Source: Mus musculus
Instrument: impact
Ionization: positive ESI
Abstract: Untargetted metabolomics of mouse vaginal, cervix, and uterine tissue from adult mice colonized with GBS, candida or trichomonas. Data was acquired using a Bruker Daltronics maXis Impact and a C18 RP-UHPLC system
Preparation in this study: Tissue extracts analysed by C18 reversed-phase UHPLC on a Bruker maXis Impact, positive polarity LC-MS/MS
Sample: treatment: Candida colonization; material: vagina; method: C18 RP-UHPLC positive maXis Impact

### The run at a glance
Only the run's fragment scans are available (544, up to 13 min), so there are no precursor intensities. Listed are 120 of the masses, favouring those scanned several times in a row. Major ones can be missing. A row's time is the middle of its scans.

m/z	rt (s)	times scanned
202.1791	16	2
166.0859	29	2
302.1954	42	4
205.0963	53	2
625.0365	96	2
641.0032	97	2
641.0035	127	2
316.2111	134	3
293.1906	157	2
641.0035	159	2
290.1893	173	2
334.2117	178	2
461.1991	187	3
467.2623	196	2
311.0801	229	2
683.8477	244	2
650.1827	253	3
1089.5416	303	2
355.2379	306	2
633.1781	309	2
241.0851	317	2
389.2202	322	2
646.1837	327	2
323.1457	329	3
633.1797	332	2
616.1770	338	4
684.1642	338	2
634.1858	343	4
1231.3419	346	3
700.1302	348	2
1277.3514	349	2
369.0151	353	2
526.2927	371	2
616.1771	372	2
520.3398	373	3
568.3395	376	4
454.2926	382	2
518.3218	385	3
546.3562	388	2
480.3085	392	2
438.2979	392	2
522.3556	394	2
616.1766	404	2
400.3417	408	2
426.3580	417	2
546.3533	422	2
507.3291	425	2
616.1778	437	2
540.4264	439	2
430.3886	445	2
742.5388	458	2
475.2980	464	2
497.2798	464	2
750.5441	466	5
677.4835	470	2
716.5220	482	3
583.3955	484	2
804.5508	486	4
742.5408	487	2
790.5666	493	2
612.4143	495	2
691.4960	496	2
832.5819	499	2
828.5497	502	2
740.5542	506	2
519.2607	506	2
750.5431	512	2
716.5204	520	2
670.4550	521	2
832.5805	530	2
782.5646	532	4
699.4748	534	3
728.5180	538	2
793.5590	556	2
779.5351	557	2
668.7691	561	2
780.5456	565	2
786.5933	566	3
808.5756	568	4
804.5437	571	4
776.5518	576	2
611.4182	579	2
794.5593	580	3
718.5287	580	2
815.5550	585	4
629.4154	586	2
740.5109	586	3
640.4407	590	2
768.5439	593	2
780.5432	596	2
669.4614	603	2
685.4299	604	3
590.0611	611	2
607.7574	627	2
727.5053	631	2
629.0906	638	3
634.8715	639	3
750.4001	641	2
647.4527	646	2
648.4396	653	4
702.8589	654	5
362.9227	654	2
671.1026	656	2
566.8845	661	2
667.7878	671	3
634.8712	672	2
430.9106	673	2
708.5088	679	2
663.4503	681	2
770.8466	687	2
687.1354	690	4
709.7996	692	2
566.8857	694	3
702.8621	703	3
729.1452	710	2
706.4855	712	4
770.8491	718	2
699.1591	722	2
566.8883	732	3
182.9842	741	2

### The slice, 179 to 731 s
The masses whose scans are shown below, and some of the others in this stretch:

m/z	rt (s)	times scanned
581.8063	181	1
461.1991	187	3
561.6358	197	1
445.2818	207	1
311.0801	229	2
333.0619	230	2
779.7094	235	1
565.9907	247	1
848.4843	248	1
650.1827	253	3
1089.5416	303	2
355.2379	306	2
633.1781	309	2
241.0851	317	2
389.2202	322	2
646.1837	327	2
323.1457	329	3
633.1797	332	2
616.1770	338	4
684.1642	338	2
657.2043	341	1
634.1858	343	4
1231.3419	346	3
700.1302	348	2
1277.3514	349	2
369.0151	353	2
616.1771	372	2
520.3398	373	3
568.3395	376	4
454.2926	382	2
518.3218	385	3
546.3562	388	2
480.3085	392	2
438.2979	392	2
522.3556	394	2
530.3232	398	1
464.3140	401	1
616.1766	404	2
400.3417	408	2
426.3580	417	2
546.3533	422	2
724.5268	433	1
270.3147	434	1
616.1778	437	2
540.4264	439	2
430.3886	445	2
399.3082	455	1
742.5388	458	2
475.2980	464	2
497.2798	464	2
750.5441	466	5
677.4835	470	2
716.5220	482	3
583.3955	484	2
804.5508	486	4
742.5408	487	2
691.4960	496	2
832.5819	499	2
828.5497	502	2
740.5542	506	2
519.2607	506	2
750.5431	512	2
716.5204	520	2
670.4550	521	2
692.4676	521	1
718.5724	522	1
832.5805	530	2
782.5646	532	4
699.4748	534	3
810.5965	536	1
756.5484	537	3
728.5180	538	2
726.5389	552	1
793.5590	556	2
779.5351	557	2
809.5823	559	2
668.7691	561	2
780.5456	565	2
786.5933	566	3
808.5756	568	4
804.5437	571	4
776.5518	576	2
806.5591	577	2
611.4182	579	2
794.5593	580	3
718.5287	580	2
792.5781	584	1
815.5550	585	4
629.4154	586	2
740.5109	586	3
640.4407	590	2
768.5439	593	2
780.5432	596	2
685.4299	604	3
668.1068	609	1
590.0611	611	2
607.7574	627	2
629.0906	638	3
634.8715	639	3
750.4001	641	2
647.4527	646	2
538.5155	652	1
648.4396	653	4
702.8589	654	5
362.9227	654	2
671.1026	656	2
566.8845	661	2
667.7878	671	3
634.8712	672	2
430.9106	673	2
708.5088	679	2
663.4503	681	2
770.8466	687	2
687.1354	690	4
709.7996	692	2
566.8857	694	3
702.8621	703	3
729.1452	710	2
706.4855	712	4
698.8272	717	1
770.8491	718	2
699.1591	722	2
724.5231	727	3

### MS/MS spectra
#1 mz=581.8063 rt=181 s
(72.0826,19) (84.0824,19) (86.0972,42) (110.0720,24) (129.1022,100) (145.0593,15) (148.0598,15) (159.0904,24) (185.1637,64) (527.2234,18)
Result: Fragments with one fitting formula: 86.0972 C5H12N+. Possible markers: 86.0972 (leucine or isoleucine immonium).

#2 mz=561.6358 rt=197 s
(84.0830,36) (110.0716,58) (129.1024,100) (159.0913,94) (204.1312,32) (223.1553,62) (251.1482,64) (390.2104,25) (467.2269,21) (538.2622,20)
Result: Fragments with one fitting formula: 159.0913 C10H11N2+. Possible markers: 159.0913 (tryptophan immonium).

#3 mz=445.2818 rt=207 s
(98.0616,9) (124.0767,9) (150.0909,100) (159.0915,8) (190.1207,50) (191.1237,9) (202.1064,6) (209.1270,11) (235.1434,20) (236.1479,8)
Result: Fragments with one fitting formula: 159.0915 C10H11N2+, 124.0767 C7H10NO+.

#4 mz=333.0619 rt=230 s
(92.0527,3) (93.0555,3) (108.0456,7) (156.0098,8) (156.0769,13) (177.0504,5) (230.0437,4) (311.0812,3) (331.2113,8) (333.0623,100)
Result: [M+Na]+ of C12H14N4O4S; best candidate, uncertain: Sulfadimethoxine, COc1cc(NS(=O)(=O)c2ccc(N)cc2)nc(OC)n1. Confidence 0.63.
Possible structures for C12H14N4O4S [M+Na]+ (probability): Sulfadimethoxine, COc1cc(NS(=O)(=O)c2ccc(N)cc2)nc(OC)n1 (63%); Sulfadoxine, COc1ncnc(NS(=O)(=O)c2ccc(N)cc2)c1OC (13%); sulphamoprine, COc1cc(OC)nc(NS(=O)(=O)c2ccc(N)cc2)n1 (4%); something else (20%)
Assigned peaks: 92.0527 C3H10NS+; 93.0555 C3H9O3+; 156.0098 C4H7NNaO2S+; 156.0769 C6H10N3O2+; 177.0504 C6H8N3NaO2+•; 333.0623 C12H14N4NaO4S+ precursor

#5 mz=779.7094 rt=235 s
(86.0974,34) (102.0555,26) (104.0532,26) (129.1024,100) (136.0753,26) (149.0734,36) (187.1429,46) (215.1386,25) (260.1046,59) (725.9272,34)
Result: Fragments with one fitting formula: 102.0555 C4H8NO2+, 86.0974 C5H12N+. Possible markers: 86.0974 (leucine or isoleucine immonium).

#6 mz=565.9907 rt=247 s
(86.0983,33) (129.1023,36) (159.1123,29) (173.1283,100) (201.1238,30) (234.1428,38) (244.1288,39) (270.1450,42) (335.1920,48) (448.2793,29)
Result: No annotation.

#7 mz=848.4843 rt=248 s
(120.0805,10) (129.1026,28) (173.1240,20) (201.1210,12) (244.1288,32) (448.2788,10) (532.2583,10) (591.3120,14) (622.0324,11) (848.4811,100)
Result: Fragments with one fitting formula: 129.1026 C6H13N2O+, 120.0805 C8H10N+. Possible markers: 120.0805 (phenylalanine immonium).

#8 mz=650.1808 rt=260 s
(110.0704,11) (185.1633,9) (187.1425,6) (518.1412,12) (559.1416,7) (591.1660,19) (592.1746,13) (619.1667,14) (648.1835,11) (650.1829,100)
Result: Losses from the precursor: C5H8O4 to 518.1412.

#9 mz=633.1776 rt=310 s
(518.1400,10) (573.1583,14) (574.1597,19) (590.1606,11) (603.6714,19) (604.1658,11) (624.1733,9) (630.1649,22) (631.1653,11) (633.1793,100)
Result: Best ion formula, uncertain: C28H34NaO15+.

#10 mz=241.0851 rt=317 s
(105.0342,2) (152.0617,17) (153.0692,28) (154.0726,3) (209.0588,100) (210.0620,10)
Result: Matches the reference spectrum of Methyl 2-benzoylbenzoate. Formula C15H12O3, ion [M+H]+, structure COC(=O)c1ccccc1C(=O)c1ccccc1.
Assigned peaks: 105.0342 C7H5O+ benzoyl; 152.0617 C12H8+•; 153.0692 C12H9+; 209.0588 C14H9O2+

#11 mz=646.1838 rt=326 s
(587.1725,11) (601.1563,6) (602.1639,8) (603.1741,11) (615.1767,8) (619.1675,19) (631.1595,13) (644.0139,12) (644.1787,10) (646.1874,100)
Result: No annotation.

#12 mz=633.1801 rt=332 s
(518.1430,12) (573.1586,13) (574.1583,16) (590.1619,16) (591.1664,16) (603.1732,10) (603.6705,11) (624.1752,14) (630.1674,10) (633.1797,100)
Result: Best ion formula, uncertain: C28H34NaO15+.

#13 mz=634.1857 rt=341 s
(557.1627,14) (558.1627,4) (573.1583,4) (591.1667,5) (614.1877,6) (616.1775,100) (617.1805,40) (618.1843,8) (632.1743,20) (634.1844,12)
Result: Formula C27H26F3N7O8 ([M+H]+), rings plus double bonds: 17. No structure assigned.
Assigned peaks: 558.1627 C26H23F3N5O6+; 616.1775 C27H25F3N7O7+; 634.1844 C27H27F3N7O8+ precursor

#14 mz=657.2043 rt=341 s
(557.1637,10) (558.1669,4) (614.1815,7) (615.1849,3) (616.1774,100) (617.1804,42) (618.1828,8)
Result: The ion is best explained as C29H28F3N8O7+.
Assigned peaks: 616.1774 C27H25F3N7O7+

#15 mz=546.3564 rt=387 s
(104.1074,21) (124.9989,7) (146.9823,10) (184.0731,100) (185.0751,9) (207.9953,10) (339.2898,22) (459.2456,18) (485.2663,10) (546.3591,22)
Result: C28H53NO7P+; most likely C28H52NO7P as [M+H]+. No structure assigned. Confidence 0.95.
Assigned peaks: 104.1074 C5H14NO+; 124.9989 C2H6O4P+; 339.2898 C21H39O3+; 546.3591 C28H53NO7P+ precursor

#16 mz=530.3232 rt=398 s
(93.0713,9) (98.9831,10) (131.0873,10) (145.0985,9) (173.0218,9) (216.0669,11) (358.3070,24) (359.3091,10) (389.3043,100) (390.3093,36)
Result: Composition C27H49NO7P+; not identified further. Confidence 1.00.
Assigned peaks: 173.0218 C3H10O6P+; 216.0669 C12H10NO3+; 389.3043 C25H41O3+

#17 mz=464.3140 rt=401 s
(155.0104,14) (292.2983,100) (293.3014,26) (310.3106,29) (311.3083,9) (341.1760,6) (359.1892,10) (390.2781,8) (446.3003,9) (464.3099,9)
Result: C23H47NO6P+; most likely C23H46NO6P as [M+H]+. No structure assigned. Confidence 0.98. Likely class: Glycerophospholipids.
Possible structures for C23H46NO6P [M+H]+ (probability): CCCCCC=CCC=CCCCCCCCCNCCOP(=O)(O)OCC(O)CO (in silico) (14%); something else (86%)
Assigned peaks: 155.0104 C3H8O5P+; 292.2983 C20H38N+; 310.3106 C20H40NO+; 390.2781 C20H41NO4P+; 446.3003 C23H45NO5P+; 464.3099 C23H47NO6P+ precursor

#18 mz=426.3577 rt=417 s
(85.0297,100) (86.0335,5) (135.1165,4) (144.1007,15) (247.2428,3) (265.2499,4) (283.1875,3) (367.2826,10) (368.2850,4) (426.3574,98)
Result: Composition C25H48NO4+; not identified further. A better scan would help confirm this.

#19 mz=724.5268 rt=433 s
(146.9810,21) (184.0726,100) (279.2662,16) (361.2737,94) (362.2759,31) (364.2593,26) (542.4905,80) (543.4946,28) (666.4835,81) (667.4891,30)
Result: Composition C41H75NO7P+; not identified further. Confidence 0.99. Likely class: Glycerophospholipids.
Assigned peaks: 361.2737 C23H37O3+; 364.2593 C18H39NO4P+; 666.4835 C38H69NO6P+

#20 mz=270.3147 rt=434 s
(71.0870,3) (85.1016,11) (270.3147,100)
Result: Composition C18H40N+; not identified further. Confidence 1.00.
Assigned peaks: 85.1016 C6H13+; 270.3147 C18H40N+ precursor

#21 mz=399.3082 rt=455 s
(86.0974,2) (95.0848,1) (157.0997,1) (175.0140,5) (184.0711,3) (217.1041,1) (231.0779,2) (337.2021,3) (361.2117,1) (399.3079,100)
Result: Fragments with one fitting formula: 95.0848 C7H11+, 86.0974 C5H12N+.

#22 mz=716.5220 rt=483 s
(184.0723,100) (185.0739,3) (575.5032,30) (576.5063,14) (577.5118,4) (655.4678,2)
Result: Composition C39H75NO8P+; not identified further. Confidence 1.00.
Assigned peaks: 575.5032 C37H67O4+

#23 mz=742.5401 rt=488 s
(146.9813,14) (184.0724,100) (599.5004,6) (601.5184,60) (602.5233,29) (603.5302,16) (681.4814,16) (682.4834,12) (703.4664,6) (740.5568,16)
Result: Composition C41H77NO8P+; not identified further. Confidence 0.99. Likely class: Glycerophospholipids.
Assigned peaks: 599.5004 C39H67O4+; 601.5184 C39H69O4+; 681.4814 C39H70O7P+; 682.4834 C38H69NO7P+

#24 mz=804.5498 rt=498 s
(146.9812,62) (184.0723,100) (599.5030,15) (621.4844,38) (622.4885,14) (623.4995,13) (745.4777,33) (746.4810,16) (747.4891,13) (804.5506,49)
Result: Composition C44H80NNaO8P+; not identified further. Confidence 0.98.
Assigned peaks: 146.9812 C2H5NaO4P+; 745.4777 C41H71NaO8P+; 747.4891 C41H73NaO8P+; 804.5506 C44H80NNaO8P+ precursor

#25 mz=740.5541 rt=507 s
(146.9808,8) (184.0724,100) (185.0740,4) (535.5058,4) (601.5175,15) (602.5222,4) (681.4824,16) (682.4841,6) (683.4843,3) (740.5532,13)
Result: Composition C40H80NNaO7P+; not identified further. Confidence 0.93.
Assigned peaks: 146.9808 C2H5NaO4P+; 681.4824 C37H71NaO7P+; 740.5532 C40H80NNaO7P+ precursor

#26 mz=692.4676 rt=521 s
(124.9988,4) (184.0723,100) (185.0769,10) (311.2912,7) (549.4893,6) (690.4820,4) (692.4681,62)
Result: Best ion formula, uncertain: C39H67NO7P+. Confidence 0.42.
Assigned peaks: 549.4893 C35H65O4+; 692.4681 C39H67NO7P+ precursor

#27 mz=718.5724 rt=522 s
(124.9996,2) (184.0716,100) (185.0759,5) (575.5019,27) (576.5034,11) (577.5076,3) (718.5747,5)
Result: Composition C40H81NO7P+; not identified further.

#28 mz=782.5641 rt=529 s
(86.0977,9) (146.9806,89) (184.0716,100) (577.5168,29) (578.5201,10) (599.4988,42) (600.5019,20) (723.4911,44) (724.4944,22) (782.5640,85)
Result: Composition C42H82NNaO8P+; not identified further. Confidence 1.00. Likely class: Glycerophospholipids.
Assigned peaks: 723.4911 C39H73NaO8P+; 782.5640 C42H82NNaO8P+ precursor

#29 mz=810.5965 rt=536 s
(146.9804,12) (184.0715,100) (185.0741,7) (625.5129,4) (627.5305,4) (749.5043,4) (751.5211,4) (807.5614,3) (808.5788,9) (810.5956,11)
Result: Composition C44H86NNaO8P+; not identified further. A better scan would help confirm this. Confidence 0.93.

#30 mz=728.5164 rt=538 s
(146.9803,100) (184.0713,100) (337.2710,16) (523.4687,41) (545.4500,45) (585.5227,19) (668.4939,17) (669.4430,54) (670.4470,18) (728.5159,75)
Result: Best ion formula, uncertain: C38H76NNaO8P+. Confidence 0.75.
Assigned peaks: 337.2710 C19H38NaO3+; 523.4687 C31H64NaO4+; 585.5227 C37H70NaO3+; 669.4430 C35H67NaO8P+; 728.5159 C38H76NNaO8P+ precursor

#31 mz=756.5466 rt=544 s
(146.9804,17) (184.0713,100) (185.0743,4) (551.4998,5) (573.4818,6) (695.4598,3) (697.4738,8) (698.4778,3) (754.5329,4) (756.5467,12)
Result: Best formula C40H80NO8P as [M+Na]+; not identified further.
Assigned peaks: 551.4998 C33H68NaO4+; 697.4738 C37H71NaO8P+; 756.5467 C40H80NNaO8P+ precursor

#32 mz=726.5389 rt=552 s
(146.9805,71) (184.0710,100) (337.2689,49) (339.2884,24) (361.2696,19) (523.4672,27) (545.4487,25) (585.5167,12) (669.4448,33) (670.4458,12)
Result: Best ion formula, uncertain: C41H77NO7P+. A better scan would help confirm this.

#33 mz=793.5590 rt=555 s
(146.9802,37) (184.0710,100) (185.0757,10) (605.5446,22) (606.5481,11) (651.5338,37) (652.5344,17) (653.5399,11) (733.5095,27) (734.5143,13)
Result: Best ion formula, uncertain: C45H79NO8P+. The selected precursor is its M+1 isotope peak.

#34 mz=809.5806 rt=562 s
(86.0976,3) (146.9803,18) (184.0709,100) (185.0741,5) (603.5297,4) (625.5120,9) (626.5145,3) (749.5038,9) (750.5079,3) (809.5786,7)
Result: Best ion formula, uncertain: C45H82N2O8P+. This ion alone may not settle the call.

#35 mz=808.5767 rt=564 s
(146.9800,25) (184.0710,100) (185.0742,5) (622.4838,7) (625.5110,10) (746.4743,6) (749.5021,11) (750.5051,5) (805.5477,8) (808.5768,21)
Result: Best ion formula, uncertain: C46H81NO8P+. The selected precursor is its M+2 isotope peak.

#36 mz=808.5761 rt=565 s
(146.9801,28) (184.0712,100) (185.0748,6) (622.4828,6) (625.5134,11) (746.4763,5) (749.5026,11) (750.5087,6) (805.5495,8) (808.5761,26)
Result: Best ion formula, uncertain: C46H81NO8P+. The selected precursor is its M+2 isotope peak.

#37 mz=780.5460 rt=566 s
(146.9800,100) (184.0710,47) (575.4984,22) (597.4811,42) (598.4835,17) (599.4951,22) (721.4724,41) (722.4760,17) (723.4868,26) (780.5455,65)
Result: Losses from the precursor: C3H9N to 721.4724.

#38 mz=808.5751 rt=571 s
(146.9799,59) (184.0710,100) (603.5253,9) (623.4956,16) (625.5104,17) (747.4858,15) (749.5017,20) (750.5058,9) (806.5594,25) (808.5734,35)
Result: Losses from the precursor: C3H9N to 749.5017.

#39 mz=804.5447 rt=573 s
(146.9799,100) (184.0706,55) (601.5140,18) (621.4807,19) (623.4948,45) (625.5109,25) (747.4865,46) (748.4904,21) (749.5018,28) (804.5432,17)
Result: Best ion formula, uncertain: C44H80NNaO8P+.

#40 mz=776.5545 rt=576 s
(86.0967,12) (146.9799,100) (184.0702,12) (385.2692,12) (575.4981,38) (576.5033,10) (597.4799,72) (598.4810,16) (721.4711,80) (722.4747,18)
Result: Best ion formula, uncertain: C45H79NO7P+.

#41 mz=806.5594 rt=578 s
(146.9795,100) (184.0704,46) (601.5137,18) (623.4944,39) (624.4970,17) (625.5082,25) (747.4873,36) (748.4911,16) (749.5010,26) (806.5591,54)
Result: Losses from the precursor: C3H9N to 747.4873.

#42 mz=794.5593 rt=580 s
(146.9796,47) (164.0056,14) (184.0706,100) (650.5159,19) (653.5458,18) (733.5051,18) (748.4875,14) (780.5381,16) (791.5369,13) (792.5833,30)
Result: Best ion formula, uncertain: C45H79NO8P+. The selected precursor is its M+2 isotope peak.

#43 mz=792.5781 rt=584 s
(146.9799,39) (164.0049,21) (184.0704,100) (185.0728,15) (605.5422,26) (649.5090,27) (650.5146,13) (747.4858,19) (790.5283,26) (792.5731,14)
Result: Best ion formula, uncertain: C42H83NO10P+. A better scan would help confirm this.

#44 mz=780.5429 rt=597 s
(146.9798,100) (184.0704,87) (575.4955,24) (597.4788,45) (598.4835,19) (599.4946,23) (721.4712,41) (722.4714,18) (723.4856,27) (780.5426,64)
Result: Losses from the precursor: C3H9N to 721.4712.

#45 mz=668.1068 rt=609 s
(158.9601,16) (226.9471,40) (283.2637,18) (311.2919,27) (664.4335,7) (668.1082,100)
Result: Likely inorganic or metal-containing ion. A better scan would help confirm this. Confidence 0.68.

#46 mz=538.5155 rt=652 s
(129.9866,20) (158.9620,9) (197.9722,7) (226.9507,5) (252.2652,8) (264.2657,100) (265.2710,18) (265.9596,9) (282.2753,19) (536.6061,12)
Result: Best ion formula, uncertain: C34H68NO3+. A better scan would help confirm this. Some main peaks are unassigned, so the spectrum may be mixed.

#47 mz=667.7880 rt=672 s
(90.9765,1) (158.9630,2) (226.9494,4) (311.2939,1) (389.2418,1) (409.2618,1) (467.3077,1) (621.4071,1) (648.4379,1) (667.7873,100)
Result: Likely inorganic or metal-containing ion. Confidence 0.80.

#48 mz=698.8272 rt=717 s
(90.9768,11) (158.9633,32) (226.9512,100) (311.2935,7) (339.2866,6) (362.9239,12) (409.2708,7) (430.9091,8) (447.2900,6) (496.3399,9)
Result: Likely inorganic or metal-containing ion. Confidence 0.80.

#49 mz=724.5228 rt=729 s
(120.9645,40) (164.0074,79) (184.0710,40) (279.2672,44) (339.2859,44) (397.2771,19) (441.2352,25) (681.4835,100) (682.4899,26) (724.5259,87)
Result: Best ion formula, uncertain: C39H76NNaO7P+. A better scan would help confirm this. Confidence 0.78.
Assigned peaks: 164.0074 C2H8NNaO4P+; 339.2859 C19H40NaO3+; 441.2352 C21H39NaO6P+; 681.4835 C37H71NaO7P+; 724.5259 C39H76NNaO7P+ precursor

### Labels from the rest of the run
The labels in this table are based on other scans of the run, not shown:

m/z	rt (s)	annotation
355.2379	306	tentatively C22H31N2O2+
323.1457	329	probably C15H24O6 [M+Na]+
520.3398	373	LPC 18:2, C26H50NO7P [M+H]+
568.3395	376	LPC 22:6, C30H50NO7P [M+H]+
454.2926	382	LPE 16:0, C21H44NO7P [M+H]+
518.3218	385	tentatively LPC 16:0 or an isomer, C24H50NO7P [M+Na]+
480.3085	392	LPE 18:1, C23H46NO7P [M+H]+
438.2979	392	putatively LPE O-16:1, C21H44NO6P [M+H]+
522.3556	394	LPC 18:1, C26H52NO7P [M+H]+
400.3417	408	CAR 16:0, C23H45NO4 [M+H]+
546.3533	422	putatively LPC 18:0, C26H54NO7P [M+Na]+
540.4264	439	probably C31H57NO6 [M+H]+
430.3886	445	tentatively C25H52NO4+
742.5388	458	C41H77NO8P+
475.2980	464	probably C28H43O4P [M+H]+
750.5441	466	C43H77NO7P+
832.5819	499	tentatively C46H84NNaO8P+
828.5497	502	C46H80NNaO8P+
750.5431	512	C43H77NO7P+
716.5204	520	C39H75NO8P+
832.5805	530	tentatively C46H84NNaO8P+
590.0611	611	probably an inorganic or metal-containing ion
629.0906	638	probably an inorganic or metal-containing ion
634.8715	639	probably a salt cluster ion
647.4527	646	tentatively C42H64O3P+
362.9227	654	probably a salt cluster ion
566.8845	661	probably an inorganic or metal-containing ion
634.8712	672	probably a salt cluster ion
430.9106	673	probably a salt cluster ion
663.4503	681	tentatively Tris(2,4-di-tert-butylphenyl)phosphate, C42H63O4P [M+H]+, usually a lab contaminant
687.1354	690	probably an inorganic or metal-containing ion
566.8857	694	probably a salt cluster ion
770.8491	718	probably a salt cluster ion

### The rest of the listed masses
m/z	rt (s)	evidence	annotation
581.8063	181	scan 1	not assigned
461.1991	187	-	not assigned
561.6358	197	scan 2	not assigned
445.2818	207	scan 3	not assigned
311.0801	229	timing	probably [M+H]+ of the molecule that gives 333.0619 (tentatively Sulfadimethoxine), often an added standard
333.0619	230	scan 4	tentatively Sulfadimethoxine, C12H14N4O4S [M+Na]+, often an added standard
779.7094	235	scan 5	not assigned
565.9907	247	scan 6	not assigned
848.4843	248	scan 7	not assigned
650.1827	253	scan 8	not assigned
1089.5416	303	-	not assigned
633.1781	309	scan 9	tentatively C28H34NaO15+
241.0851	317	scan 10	putatively Methyl 2-benzoylbenzoate, C15H12O3 [M+H]+, usually a lab contaminant
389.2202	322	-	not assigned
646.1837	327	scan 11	not assigned
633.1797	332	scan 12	tentatively C28H34NaO15+
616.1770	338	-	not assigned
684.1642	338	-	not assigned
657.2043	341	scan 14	C29H28F3N8O7+
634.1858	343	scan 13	probably C27H26F3N7O8 [M+H]+
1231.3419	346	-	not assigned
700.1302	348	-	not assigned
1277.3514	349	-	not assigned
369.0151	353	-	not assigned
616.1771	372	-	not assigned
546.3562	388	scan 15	probably C28H52NO7P [M+H]+
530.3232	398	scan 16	C27H49NO7P+
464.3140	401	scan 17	probably C23H46NO6P [M+H]+
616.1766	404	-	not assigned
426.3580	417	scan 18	probably C25H48NO4+
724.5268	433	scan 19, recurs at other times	C41H75NO7P+ (perhaps background, or a peak's tail)
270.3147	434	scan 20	C18H40N+
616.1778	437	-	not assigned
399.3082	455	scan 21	not assigned
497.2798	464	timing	probably [M+Na]+ of the molecule that gives 475.2980 (C28H43O4P)
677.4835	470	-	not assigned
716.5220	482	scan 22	C39H75NO8P+
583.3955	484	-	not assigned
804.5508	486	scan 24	C44H80NNaO8P+
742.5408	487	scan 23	C41H77NO8P+
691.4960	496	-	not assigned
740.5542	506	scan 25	C40H80NNaO7P+
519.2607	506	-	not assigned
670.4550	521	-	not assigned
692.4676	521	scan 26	tentatively C39H67NO7P+
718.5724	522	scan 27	probably C40H81NO7P+
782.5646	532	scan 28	C42H82NNaO8P+
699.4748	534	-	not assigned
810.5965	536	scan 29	probably C44H86NNaO8P+
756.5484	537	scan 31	probably C40H80NO8P [M+Na]+
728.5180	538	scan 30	tentatively C38H76NNaO8P+
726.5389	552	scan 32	tentatively C41H77NO7P+
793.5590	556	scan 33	perhaps an isotope peak of C45H79NO8P+
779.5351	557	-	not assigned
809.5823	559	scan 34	tentatively C45H82N2O8P+
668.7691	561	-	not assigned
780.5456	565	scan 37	not assigned
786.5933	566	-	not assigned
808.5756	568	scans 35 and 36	perhaps an isotope peak of C46H81NO8P+
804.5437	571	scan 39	tentatively C44H80NNaO8P+
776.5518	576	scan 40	tentatively C45H79NO7P+
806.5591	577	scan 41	not assigned
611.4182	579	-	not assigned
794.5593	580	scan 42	perhaps an isotope peak of C45H79NO8P+
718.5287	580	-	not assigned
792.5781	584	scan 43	tentatively C42H83NO10P+
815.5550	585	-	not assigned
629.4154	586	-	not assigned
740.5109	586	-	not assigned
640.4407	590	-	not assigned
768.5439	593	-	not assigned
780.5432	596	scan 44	not assigned
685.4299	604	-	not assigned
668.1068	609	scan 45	probably an inorganic or metal-containing ion
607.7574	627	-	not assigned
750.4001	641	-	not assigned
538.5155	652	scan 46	tentatively C34H68NO3+ (the spectrum may be mixed)
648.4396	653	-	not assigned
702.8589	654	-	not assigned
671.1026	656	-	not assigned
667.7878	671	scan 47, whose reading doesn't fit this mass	not assigned
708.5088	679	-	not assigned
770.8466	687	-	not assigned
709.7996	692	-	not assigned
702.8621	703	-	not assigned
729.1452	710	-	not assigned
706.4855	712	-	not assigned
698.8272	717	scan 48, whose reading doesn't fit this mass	not assigned
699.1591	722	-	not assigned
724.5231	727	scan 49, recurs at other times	tentatively C39H76NNaO7P+ (perhaps background, or a peak's tail)

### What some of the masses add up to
- At 230 s, 2 masses probably come from one molecule, tentatively Sulfadimethoxine (C12H14N4O4S), often an added standard: 333.0619 [M+Na]+ and 311.0801 [M+H]+.
- At 464 s, 2 masses probably come from one molecule, C28H43O4P: 475.2980 [M+H]+ and 497.2798 [M+Na]+.